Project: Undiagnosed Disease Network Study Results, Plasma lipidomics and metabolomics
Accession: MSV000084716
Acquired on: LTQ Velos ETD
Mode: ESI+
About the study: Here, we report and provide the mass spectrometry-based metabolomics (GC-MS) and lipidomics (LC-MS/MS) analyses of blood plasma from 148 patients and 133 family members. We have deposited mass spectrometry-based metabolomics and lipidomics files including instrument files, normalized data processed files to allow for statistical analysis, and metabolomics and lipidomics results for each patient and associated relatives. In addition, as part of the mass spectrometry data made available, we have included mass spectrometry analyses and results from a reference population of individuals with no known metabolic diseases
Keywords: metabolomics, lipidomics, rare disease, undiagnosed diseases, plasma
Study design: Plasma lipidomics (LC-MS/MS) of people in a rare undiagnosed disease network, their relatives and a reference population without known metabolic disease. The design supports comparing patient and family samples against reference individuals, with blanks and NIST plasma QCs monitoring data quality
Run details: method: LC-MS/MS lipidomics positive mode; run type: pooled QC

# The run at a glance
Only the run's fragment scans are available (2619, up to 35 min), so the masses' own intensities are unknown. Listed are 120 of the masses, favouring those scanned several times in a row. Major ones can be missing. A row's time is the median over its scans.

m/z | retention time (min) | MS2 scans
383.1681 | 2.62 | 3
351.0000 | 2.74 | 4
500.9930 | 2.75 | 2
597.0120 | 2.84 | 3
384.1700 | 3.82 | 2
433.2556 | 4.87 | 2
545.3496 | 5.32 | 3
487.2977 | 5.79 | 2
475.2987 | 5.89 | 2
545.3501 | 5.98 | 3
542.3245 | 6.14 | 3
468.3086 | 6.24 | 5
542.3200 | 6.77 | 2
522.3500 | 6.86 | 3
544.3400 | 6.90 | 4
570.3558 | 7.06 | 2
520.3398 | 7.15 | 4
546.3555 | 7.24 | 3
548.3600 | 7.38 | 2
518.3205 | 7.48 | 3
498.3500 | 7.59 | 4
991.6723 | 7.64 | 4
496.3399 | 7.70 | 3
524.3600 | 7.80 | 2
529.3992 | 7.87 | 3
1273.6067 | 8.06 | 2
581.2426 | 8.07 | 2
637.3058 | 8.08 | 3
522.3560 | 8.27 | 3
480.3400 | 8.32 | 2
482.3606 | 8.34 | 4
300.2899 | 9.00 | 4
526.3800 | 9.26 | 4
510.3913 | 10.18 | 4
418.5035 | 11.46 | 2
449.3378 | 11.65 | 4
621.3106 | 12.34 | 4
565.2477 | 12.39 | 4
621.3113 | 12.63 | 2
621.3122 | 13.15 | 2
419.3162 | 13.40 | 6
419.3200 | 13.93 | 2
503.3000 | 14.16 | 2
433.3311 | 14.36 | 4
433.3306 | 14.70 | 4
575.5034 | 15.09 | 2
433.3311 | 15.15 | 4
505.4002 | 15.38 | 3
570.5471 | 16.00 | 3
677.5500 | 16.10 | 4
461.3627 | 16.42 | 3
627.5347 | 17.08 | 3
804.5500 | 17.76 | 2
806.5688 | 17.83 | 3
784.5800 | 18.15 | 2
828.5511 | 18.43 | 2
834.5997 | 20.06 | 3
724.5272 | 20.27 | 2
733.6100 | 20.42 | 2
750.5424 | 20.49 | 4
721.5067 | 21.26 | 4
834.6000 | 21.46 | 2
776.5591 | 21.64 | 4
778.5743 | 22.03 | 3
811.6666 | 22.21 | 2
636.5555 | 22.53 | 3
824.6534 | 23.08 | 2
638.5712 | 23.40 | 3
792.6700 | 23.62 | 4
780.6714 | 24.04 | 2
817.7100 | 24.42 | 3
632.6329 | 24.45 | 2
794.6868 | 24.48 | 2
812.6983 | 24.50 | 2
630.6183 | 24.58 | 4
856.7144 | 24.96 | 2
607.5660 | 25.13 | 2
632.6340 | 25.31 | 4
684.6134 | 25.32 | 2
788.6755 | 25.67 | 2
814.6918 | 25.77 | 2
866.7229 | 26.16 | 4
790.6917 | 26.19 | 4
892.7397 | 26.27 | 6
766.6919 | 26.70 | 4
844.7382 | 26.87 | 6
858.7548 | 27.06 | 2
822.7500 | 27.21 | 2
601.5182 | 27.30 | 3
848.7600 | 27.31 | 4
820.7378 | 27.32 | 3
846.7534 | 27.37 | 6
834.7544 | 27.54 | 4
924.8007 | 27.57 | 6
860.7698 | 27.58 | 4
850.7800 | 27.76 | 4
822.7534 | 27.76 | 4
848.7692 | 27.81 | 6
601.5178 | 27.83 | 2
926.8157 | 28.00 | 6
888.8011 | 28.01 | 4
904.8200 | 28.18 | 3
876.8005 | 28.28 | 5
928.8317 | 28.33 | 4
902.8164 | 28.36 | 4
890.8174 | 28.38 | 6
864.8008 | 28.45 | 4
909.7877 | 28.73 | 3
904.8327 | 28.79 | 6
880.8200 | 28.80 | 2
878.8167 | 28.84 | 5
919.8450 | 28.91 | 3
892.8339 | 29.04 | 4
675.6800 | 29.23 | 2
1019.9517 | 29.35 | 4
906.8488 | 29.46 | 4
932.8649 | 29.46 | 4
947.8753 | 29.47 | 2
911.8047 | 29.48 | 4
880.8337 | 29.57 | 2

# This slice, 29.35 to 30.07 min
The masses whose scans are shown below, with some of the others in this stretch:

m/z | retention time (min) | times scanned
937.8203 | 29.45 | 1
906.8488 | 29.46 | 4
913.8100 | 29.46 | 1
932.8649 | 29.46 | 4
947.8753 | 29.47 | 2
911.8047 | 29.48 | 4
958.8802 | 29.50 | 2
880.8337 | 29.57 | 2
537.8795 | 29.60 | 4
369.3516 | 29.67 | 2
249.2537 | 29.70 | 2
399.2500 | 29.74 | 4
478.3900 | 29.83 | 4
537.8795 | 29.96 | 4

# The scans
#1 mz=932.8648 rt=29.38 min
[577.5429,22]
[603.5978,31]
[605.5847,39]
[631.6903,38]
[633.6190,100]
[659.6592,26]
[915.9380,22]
Composition C59H114NO6+; not identified further. Estimated probability 0.94. Class: Glycerolipids.
Annotated peaks: 605.5847: C40H77O3+; 633.6190: C42H81O3+

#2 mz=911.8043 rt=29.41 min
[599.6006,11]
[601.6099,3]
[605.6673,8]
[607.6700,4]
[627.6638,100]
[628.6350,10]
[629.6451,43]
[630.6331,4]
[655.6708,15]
Composition C57H108NaO6+; not identified further. A better scan would help confirm this.

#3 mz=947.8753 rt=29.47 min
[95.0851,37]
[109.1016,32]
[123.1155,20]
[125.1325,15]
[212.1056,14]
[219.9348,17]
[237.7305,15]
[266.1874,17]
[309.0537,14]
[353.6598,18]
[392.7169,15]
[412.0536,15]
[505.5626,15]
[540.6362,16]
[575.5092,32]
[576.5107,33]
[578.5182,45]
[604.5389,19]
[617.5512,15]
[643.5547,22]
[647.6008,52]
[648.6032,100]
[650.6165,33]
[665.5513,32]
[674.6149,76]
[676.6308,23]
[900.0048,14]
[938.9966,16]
Ion formula probably C59H115N2O6+. This ion alone may not settle the call.

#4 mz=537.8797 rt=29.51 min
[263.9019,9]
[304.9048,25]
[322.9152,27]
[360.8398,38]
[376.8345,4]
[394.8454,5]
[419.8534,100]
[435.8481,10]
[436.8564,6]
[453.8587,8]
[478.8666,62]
Reads as inorganic or metal-containing ion. Estimated probability 0.80.

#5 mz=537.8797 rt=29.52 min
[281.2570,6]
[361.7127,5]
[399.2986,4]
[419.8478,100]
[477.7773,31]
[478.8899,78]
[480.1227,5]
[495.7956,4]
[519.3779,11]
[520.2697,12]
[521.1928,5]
Reads as inorganic or metal-containing ion. A better scan would help confirm this. Estimated probability 0.78.

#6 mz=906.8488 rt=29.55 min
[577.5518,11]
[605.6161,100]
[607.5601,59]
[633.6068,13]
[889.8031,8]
Ion formula probably C57H112NO6+. A better scan would help confirm this.

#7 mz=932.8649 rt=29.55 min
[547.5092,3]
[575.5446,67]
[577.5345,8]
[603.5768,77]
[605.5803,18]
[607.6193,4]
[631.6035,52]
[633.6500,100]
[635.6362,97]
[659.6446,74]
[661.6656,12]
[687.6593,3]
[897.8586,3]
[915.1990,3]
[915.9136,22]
Ion formula probably C59H114NO6+.

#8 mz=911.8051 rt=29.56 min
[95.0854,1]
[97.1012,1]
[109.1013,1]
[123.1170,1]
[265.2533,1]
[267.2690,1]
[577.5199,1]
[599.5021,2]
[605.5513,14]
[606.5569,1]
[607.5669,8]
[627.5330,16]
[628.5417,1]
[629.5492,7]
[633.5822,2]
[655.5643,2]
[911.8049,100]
C57H108NaO6+; most likely C57H108O6 as [M+Na]+. No structure assigned. Estimated probability 0.87. Class: Glycerolipids.
Annotated peaks: 95.0854: C7H11+; 109.1013: C8H13+; 265.2533: C18H33O+; 267.2690: C18H35O+; 577.5199: C37H69O4+; 599.5021: C37H68NaO4+; 605.5513: C39H73O4+; 607.5669: C39H75O4+; 627.5330: C39H72NaO4+; 655.5643: C41H76NaO4+; 911.8049: precursor

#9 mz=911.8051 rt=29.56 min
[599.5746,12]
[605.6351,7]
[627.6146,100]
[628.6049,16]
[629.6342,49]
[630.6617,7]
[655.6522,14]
Composition C57H108NaO6+; not identified further. A better scan would help confirm this.

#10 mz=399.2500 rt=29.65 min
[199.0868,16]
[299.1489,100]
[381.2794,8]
Composition C18H40O7P+; not identified further. A better scan would help confirm this. Some main peaks are unassigned, so the spectrum may be mixed.

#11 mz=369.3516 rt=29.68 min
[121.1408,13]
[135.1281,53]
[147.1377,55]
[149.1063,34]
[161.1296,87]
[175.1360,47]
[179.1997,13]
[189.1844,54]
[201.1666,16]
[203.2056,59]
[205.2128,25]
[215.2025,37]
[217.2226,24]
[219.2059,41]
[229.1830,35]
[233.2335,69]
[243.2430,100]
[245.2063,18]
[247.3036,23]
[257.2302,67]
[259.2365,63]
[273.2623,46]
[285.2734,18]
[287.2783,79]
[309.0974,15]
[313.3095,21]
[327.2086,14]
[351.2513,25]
Composition C27H45+; not identified further. A better scan would help confirm this. Some main peaks are unassigned, so the spectrum may be mixed.

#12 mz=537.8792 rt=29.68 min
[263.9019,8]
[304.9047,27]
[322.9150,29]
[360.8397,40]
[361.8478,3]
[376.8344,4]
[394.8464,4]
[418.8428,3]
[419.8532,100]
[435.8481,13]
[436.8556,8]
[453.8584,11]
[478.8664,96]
Reads as inorganic or metal-containing ion. Estimated probability 0.80.

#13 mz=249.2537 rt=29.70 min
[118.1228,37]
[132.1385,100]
By mass alone: 132.1385 C7H18NO+, 118.1228 C6H16NO+.

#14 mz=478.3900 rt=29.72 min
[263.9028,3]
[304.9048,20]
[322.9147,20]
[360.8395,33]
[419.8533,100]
Ion formula probably C29H52NO4+. A better scan would help confirm this. Some main peaks are unassigned, so the spectrum may be mixed.

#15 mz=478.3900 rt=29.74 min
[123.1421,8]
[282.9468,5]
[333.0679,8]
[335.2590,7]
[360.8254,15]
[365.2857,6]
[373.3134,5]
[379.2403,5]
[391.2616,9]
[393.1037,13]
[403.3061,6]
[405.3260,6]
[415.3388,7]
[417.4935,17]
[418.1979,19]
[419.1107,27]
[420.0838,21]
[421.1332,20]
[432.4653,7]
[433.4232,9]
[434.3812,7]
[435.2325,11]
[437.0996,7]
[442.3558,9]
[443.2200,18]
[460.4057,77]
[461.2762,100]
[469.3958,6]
Ion formula probably C29H52NO4+. A better scan would help confirm this.

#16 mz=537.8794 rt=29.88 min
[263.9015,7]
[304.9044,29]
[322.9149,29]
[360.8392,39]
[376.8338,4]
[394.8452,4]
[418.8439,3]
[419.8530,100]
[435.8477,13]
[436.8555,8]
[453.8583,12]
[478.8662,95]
Reads as inorganic or metal-containing ion. Estimated probability 0.80.

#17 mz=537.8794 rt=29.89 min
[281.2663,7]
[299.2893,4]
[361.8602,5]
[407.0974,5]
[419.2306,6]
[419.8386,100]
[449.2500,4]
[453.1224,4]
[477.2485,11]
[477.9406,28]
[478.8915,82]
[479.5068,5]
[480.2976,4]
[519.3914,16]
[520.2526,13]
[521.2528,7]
Reads as inorganic or metal-containing ion. A better scan would help confirm this. Estimated probability 0.78.

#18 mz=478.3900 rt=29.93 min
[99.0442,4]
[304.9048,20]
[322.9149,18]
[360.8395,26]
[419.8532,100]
Ion formula probably C29H52NO4+. A better scan would help confirm this. Some main peaks are unassigned, so the spectrum may be mixed.

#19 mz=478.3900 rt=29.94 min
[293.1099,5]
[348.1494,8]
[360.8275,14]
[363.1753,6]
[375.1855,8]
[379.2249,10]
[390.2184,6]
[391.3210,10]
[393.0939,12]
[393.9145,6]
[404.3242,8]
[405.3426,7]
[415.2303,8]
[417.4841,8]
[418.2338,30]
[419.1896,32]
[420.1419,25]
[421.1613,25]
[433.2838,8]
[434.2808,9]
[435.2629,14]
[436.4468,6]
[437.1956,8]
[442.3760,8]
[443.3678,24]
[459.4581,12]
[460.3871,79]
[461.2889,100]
Ion formula probably C29H52NO4+. A better scan would help confirm this.

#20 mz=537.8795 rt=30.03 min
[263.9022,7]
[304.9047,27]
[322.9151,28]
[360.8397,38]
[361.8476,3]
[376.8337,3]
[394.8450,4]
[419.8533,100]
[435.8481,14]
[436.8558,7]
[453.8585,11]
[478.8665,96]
Reads as inorganic or metal-containing ion. Estimated probability 0.80.

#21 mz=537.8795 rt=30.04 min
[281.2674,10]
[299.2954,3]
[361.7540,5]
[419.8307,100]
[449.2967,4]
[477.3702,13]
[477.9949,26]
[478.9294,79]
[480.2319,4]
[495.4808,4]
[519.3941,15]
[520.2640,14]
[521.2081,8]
Reads as inorganic or metal-containing ion. A better scan would help confirm this. Estimated probability 0.78.

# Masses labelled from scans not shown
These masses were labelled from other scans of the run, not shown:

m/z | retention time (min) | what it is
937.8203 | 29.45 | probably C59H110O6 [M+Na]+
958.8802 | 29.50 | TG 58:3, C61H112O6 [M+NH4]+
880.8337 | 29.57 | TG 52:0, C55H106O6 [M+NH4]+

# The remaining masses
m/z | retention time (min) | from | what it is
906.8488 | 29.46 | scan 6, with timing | probably [M+NH4]+ of the molecule that gives 911.8047 (C57H108O6)
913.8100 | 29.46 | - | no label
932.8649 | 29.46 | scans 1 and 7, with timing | probably [M+NH4]+ of the molecule that gives 937.8203 (C59H110O6)
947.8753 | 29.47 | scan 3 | tentatively C59H115N2O6+
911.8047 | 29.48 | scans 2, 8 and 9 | probably C57H108O6 [M+Na]+
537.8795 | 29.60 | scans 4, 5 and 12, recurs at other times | probably an inorganic or metal-containing ion (perhaps background, or a peak's tail)
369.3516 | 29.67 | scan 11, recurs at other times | probably C27H45+ (the spectrum may be mixed) (perhaps background, or a peak's tail)
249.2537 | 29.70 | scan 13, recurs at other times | no label (perhaps background, or a peak's tail)
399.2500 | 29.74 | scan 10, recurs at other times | probably C18H40O7P+ (the spectrum may be mixed) (perhaps background, or a peak's tail)
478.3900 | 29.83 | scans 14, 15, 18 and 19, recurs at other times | tentatively C29H52NO4+ (the spectrum may be mixed) (perhaps background, or a peak's tail)
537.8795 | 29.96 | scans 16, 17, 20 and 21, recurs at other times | probably an inorganic or metal-containing ion (perhaps background, or a peak's tail)

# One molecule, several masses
- At 29.45 min, 2 masses probably come from one molecule, C59H110O6: 937.8203 [M+Na]+ and 932.8649 [M+NH4]+.
- At 29.48 min, 2 masses probably come from one molecule, C57H108O6: 911.8047 [M+Na]+ and 906.8488 [M+NH4]+.